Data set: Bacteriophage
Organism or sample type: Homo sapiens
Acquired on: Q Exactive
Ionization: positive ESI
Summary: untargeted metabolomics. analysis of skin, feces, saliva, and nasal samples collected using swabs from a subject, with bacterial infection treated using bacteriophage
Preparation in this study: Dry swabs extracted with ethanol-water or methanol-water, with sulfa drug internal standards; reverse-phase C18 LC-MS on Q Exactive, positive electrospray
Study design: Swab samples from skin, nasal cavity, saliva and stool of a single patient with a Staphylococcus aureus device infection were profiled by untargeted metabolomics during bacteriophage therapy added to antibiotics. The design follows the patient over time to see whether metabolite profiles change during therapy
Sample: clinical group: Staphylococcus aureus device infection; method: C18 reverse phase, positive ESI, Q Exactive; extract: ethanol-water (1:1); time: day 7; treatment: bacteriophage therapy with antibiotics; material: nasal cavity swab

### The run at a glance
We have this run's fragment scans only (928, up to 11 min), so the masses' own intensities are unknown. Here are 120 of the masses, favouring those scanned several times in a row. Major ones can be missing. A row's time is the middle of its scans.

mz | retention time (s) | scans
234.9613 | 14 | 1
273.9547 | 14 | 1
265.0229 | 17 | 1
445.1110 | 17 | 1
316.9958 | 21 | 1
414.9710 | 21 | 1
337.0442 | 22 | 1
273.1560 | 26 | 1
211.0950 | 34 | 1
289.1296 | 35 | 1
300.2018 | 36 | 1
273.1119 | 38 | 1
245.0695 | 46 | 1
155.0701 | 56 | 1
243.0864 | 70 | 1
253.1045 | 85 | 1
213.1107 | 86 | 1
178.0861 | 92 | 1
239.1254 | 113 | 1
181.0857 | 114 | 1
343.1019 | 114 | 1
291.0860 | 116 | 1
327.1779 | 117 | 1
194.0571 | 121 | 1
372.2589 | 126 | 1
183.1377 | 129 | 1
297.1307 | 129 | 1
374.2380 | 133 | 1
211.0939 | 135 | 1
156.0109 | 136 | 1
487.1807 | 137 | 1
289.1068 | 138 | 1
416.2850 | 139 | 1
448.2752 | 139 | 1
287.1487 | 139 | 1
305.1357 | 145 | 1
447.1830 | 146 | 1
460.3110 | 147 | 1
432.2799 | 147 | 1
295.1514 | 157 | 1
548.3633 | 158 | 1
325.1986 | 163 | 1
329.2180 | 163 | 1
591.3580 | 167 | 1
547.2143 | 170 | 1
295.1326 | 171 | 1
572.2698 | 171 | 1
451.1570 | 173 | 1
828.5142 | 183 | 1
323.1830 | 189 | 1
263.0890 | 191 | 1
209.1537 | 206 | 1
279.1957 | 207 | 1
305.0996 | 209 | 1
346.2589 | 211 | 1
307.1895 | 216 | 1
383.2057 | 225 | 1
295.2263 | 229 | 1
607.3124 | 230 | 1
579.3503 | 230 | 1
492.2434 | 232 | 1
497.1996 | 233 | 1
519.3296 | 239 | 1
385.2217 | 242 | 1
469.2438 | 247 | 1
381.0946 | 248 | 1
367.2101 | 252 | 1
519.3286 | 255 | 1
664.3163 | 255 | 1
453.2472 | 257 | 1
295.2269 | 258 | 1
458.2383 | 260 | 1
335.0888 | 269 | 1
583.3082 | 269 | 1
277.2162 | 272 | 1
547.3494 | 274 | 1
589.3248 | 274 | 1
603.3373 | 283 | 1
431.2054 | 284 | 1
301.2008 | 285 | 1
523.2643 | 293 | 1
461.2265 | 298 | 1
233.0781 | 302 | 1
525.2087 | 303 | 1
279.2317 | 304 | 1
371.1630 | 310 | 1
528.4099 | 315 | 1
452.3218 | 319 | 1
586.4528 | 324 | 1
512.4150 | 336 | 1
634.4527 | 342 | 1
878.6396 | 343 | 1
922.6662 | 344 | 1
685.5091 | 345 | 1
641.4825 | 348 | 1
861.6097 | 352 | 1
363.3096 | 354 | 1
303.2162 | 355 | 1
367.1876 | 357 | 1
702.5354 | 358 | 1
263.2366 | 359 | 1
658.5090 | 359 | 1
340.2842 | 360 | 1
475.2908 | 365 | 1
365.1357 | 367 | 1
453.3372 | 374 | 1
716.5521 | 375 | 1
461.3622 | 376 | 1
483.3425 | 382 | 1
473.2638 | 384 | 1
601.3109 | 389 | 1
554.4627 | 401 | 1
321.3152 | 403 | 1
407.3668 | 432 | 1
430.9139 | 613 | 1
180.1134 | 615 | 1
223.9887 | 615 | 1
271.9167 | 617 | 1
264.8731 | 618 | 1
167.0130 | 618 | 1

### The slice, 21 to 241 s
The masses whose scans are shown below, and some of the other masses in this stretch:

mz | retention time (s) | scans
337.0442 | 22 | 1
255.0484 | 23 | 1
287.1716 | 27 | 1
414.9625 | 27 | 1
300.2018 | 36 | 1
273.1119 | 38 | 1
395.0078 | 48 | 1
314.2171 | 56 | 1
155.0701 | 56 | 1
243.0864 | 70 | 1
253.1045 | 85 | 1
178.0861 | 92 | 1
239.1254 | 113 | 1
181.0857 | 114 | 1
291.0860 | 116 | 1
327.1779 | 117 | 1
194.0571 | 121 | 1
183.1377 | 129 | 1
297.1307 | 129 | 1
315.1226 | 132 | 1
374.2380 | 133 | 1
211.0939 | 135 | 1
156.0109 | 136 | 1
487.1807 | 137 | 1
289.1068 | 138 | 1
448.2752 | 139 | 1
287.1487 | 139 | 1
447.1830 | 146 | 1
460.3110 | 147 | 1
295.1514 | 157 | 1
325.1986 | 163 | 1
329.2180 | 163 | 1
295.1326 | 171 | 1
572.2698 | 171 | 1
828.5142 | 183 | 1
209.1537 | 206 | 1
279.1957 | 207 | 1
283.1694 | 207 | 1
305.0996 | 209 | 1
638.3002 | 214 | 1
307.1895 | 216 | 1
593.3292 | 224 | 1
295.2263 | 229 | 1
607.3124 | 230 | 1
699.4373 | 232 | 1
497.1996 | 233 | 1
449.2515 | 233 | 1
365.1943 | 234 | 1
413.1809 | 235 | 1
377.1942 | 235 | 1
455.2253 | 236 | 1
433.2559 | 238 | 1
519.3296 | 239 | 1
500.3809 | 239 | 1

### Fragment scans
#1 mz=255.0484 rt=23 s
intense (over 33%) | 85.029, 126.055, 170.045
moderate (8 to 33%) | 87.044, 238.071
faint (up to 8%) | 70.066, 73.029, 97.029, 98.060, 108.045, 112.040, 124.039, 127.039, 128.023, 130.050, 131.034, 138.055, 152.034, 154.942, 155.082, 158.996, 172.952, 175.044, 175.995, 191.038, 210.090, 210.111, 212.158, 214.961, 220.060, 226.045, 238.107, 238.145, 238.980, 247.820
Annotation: By mass alone: 131.034 C5H7O4+, 124.039 C6H6NO2+, 97.029 C5H5O2+, 87.044 C4H7O2+, 85.029 C4H5O2+.

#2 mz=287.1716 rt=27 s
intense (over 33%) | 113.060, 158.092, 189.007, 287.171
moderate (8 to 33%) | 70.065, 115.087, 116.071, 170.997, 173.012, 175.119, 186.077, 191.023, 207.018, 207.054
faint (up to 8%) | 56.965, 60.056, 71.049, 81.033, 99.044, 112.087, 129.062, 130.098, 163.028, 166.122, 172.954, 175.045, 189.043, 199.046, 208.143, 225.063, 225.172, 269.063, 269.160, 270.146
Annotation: Ion C12H23N4O4+, likely [M+H]+ of C12H22N4O4; structure open. Class: Carboxylic acids and derivatives.
Possible structures for C12H22N4O4 [M+H]+ (probability): CC(=O)CCCC(=O)NC(CCCNC(=N)N)C(=O)O (in silico) (0.12); not listed (0.88)
Fragment ions: 70.065 C4H8N+; 71.049 C4H7O+; 81.033 C5H5O+; 99.044 C5H7O2+; 112.087 C5H10N3+; 113.060 C6H9O2+; 115.087 C5H11N2O+; 116.071 C5H10NO2+; 130.098 C5H12N3O+; 158.092 C6H12N3O2+; 166.122 C10H16NO+; 175.045 C4H7N4O4+; 175.119 C6H15N4O2+; 186.077 C8H12NO4+; 269.160 C12H21N4O3+; 287.171 C12H23N4O4+ (precursor)

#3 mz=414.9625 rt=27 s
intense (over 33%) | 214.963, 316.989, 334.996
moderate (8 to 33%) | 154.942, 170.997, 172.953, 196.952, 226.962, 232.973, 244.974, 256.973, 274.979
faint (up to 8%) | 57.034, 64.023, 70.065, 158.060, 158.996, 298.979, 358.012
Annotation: Neutral losses: HPO3 to 334.996. By mass alone: 158.060 C10H8NO+, 70.065 C4H8N+.

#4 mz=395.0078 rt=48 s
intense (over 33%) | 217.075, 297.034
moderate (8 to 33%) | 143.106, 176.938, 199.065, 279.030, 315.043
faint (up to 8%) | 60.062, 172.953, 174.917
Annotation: Neutral losses: HPO3 to 315.043. By mass alone: 143.106 C8H15O2+.

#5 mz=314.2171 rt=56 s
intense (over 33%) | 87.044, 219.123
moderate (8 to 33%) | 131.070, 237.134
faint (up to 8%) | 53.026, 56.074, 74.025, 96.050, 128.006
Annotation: By mass alone: 87.044 C4H7O2+.

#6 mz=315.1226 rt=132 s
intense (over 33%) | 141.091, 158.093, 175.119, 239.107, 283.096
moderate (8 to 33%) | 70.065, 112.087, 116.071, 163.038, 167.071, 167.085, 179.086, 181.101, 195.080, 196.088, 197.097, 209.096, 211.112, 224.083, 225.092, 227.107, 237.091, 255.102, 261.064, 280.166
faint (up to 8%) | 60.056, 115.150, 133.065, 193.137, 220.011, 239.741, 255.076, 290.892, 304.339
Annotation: Neutral losses: CH4O to 283.096, C2H4O2 to 255.102. By mass alone: 158.093 C6H12N3O2+, 141.091 C8H13O2+, 116.071 C5H10NO2+, 112.087 C5H10N3+, 70.065 C4H8N+. Often a marker: 70.065 (proline immonium); isomers are possible.

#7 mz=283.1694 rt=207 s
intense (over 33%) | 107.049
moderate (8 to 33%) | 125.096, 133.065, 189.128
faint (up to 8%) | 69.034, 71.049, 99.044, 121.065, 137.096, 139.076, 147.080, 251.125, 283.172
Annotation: The ion is C19H23O2+.
Fragment ions: 107.049 C7H7O+; 125.096 C8H13O+; 133.065 C9H9O+; 147.080 C10H11O+; 189.128 C13H17O+; 283.172 C19H23O2+ (precursor)

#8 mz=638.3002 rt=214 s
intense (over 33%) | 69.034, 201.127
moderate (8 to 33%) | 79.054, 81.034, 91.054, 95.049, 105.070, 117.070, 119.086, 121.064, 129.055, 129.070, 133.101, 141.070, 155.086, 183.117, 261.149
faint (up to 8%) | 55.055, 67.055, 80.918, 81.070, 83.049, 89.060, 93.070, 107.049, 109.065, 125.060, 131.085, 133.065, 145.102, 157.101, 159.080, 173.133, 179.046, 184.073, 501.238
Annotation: Best ion formula, uncertain: C28H48NO15+.
Fragment ions: 67.055 C5H7+; 69.034 C4H5O+; 79.054 C6H7+; 81.034 C5H5O+; 81.070 C6H9+; 83.049 C5H7O+; 91.054 C7H7+; 93.070 C7H9+; 95.049 C6H7O+; 105.070 C8H9+; 107.049 C7H7O+; 109.065 C7H9O+; 117.070 C9H9+; 119.086 C9H11+; 121.064 C8H9O+; 129.055 C6H9O3+; 129.070 C10H9+; 131.085 C10H11+; 133.101 C10H13+; 141.070 C11H9+; 155.086 C12H11+; 157.101 C12H13+; 159.080 C11H11O+; 183.117 C14H15+; 201.127 C14H17O+; 261.149 C16H21O3+

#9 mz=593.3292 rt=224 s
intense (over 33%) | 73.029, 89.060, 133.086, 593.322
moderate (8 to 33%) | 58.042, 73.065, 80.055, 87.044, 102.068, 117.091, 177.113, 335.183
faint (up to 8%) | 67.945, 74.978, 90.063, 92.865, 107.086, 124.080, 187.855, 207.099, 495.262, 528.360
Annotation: By mass alone: 133.086 C6H13O3+, 117.091 C6H13O2+, 107.086 C8H11+, 89.060 C4H9O2+, 87.044 C4H7O2+, 73.065 C4H9O+, 73.029 C3H5O2+. Often a marker: 133.086 (polyethylene glycol unit), 89.060 (polyethylene glycol unit); isomers are possible. Tentative formulas, best first: C30H50NaO10+, score 0.20.

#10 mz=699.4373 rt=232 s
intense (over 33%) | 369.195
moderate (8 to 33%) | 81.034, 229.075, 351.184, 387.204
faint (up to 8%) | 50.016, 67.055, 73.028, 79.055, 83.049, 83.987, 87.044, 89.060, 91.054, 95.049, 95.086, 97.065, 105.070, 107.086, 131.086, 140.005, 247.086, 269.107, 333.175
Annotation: By mass alone: 95.049 C6H7O+, 91.054 C7H7+, 89.060 C4H9O2+, 81.034 C5H5O+, 79.055 C6H7+.

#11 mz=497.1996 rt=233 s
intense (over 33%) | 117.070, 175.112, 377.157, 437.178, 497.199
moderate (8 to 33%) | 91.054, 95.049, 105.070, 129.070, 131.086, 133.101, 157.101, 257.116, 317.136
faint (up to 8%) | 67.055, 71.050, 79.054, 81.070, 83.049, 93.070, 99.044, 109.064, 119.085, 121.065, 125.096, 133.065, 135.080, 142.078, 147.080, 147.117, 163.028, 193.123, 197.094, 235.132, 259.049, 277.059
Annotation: Ion C22H34NaO11+, likely [M+Na]+ of C22H34O11; structure open.
Fragment ions: 79.054 C6H7+; 81.070 C6H9+; 83.049 C5H7O+; 91.054 C7H7+; 93.070 C7H9+; 95.049 C6H7O+; 105.070 C8H9+; 109.064 C7H9O+; 117.070 C9H9+; 119.085 C9H11+; 121.065 C8H9O+; 129.070 C10H9+; 131.086 C10H11+; 133.101 C10H13+; 147.080 C10H11O+; 147.117 C11H15+; 157.101 C12H13+; 175.112 C12H15O+; 197.094 C12H14NaO+; 235.132 C14H19O3+; 257.116 C14H18NaO3+; 317.136 C16H22NaO5+; 377.157 C18H26NaO7+; 437.178 C20H30NaO9+; 497.199 C22H34NaO11+ (precursor)

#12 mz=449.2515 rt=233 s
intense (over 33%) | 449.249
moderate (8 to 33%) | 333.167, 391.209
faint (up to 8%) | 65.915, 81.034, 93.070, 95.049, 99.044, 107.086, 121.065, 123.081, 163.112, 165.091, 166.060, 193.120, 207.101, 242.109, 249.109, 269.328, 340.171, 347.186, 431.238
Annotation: Ion C23H38NaO7+, likely [M+Na]+ of C23H38O7; structure open. This scan alone may not settle the call.
Fragment ions: 81.034 C5H5O+; 93.070 C7H9+; 95.049 C6H7O+; 99.044 C5H7O2+; 107.086 C8H11+; 121.065 C8H9O+; 123.081 C8H11O+; 163.112 C11H15O+; 165.091 C10H13O2+; 193.120 C10H18NaO2+; 207.101 C12H15O3+; 249.109 C12H18NaO4+; 333.167 C17H26NaO5+; 347.186 C20H27O5+; 391.209 C20H32NaO6+; 449.249 C23H38NaO7+ (precursor)

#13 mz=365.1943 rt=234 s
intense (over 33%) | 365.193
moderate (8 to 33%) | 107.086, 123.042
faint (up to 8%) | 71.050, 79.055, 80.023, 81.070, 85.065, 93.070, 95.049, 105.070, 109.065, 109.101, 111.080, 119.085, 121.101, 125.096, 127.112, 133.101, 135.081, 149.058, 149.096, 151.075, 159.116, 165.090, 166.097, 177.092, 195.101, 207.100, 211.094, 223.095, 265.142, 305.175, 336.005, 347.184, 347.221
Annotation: Ion C18H30NaO6+, likely [M+Na]+ of C18H30O6; structure open. This scan alone may not settle the call.
Fragment ions: 71.050 C4H7O+; 79.055 C6H7+; 81.070 C6H9+; 85.065 C5H9O+; 93.070 C7H9+; 95.049 C6H7O+; 105.070 C8H9+; 107.086 C8H11+; 109.065 C7H9O+; 109.101 C8H13+; 111.080 C7H11O+; 119.085 C9H11+; 121.101 C9H13+; 123.042 C5H8NaO2+; 125.096 C8H13O+; 127.112 C8H15O+; 133.101 C10H13+; 135.081 C9H11O+; 149.058 C7H10NaO2+; 149.096 C10H13O+; 151.075 C9H11O2+; 177.092 C11H13O2+; 195.101 C11H15O3+; 207.100 C10H16NaO3+; 211.094 C9H16NaO4+; 223.095 C10H16NaO4+; 265.142 C13H22NaO4+; 305.175 C18H25O4+; 365.193 C18H30NaO6+ (precursor)

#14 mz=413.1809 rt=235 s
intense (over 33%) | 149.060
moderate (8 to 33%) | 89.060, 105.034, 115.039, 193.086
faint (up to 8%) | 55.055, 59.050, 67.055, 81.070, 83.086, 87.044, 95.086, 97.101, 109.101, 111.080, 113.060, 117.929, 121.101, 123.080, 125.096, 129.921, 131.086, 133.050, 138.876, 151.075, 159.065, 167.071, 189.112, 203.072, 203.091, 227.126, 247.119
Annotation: Ion C20H29O9+, likely [M+H]+ of C20H28O9; structure open. Class: Benzene and substituted derivatives.
Fragment ions: 59.050 C3H7O+; 87.044 C4H7O2+; 89.060 C4H9O2+; 105.034 C7H5O+; 113.060 C6H9O2+; 115.039 C5H7O3+; 149.060 C9H9O2+; 193.086 C11H13O3+

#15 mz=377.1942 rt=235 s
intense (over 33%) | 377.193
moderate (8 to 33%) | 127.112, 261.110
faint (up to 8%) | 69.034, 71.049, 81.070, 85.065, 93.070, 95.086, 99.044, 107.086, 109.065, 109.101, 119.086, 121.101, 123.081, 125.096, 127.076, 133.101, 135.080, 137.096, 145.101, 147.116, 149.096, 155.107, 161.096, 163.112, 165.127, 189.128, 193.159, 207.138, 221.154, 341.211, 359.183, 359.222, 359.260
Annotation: Best ion formula, uncertain: C19H30NaO6+. This ion alone may not settle the call.
Fragment ions: 69.034 C4H5O+; 71.049 C4H7O+; 81.070 C6H9+; 85.065 C5H9O+; 93.070 C7H9+; 95.086 C7H11+; 99.044 C5H7O2+; 107.086 C8H11+; 109.065 C7H9O+; 109.101 C8H13+; 119.086 C9H11+; 121.101 C9H13+; 123.081 C8H11O+; 125.096 C8H13O+; 127.076 C7H11O2+; 127.112 C8H15O+; 133.101 C10H13+; 135.080 C9H11O+; 137.096 C9H13O+; 145.101 C11H13+; 147.116 C11H15+; 149.096 C10H13O+; 155.107 C9H15O2+; 161.096 C11H13O+; 163.112 C11H15O+; 165.127 C11H17O+; 189.128 C13H17O+; 193.159 C13H21O+; 207.138 C13H19O2+; 221.154 C14H21O2+; 261.110 C13H18NaO4+; 359.183 C19H28NaO5+; 377.193 C19H30NaO6+ (precursor)

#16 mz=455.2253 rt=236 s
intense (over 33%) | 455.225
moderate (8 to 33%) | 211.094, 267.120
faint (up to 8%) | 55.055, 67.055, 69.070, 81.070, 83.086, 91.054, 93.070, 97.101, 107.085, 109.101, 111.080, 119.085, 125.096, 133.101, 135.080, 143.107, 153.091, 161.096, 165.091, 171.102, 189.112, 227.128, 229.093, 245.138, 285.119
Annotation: Best ion formula, uncertain: C21H36NaO9+.
Fragment ions: 83.086 C6H11+; 97.101 C7H13+; 107.085 C8H11+; 125.096 C8H13O+; 171.102 C9H15O3+; 189.112 C9H17O4+; 211.094 C9H16NaO4+; 245.138 C12H21O5+; 267.120 C12H20NaO5+; 455.225 C21H36NaO9+ (precursor)

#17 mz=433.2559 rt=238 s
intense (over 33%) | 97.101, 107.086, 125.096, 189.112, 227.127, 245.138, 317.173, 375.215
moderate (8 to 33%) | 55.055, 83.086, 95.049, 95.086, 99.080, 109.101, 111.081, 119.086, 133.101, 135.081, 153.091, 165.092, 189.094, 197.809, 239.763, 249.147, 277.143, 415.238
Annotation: By mass alone: 153.091 C9H13O2+, 135.081 C9H11O+, 133.101 C10H13+, 125.096 C8H13O+, 119.086 C9H11+, 111.081 C7H11O+, 109.101 C8H13+, 107.086 C8H11+, 99.080 C6H11O+, 97.101 C7H13+, 95.086 C7H11+, 95.049 C6H7O+, 83.086 C6H11+. Tentative formulas, best first: C23H38NaO6+, score 0.21.

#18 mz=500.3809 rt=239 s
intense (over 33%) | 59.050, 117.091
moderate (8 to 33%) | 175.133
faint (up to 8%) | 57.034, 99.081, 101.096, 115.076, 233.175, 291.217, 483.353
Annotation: Likely PPG (8), CC(O)COC(C)COC(C)COC(C)COC(C)COC(C)COC(C)COC(C)CO (C24H50O9, [M+NH4]+). Class: Organooxygen compounds.
Possible structures for C24H50O9 [M+NH4]+ (probability): PPG (8), CC(O)COC(C)COC(C)COC(C)COC(C)COC(C)COC(C)COC(C)CO (0.72); CC(O)COC(C)COC(C)COC(C)COCC(C)OCC(C)OCC(C)OCC(C)O (0.06); not listed (0.22)
Fragment ions: 57.034 C3H5O+; 59.050 C3H7O+; 117.091 C6H13O2+; 175.133 C9H19O3+; 233.175 C12H25O4+

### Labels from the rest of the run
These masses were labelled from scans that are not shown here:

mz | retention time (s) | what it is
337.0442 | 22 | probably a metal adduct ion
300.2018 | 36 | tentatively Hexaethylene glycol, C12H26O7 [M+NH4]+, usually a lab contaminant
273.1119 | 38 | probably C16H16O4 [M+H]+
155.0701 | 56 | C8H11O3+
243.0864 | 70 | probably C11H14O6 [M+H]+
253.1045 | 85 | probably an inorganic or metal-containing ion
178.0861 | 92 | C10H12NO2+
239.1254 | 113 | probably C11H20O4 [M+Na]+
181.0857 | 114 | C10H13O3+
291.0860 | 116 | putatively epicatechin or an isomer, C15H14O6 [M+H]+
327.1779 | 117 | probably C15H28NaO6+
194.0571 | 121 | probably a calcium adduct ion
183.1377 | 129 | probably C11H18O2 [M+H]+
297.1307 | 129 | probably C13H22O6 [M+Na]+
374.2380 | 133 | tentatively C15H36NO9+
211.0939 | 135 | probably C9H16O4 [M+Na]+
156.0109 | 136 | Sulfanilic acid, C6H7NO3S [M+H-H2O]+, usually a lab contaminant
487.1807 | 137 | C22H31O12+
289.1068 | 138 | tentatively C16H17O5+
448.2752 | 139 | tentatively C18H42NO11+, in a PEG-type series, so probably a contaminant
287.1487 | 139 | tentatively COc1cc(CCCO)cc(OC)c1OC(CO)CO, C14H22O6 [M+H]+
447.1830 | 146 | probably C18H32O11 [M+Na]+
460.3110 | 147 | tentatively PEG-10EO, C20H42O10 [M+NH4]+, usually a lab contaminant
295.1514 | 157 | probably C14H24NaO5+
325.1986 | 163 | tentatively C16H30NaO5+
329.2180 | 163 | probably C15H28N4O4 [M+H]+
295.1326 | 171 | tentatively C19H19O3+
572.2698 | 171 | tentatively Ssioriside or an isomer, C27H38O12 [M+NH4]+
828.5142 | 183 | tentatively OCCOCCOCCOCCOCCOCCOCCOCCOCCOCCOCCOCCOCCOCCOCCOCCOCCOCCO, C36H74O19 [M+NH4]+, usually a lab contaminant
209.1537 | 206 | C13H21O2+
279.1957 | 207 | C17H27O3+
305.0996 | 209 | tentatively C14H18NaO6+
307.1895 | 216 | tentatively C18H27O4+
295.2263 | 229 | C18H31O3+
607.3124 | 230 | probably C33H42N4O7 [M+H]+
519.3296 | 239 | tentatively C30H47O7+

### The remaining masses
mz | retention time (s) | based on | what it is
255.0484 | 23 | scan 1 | no label
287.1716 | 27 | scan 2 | probably C12H22N4O4 [M+H]+
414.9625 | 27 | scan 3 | no label
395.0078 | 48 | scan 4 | no label
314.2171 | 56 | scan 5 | no label
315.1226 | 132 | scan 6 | no label
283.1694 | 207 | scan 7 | C19H23O2+
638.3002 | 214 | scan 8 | tentatively C28H48NO15+
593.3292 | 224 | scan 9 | no label
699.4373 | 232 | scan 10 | no label
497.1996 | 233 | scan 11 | probably C22H34O11 [M+Na]+
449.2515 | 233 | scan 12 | probably C23H38O7 [M+Na]+
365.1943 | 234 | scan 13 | probably C18H30O6 [M+Na]+
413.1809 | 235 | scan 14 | probably C20H28O9 [M+H]+
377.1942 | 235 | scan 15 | tentatively C19H30NaO6+
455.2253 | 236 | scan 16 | tentatively C21H36NaO9+
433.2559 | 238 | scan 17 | no label
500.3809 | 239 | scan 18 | likely PPG (8), C24H50O9 [M+NH4]+, usually a lab contaminant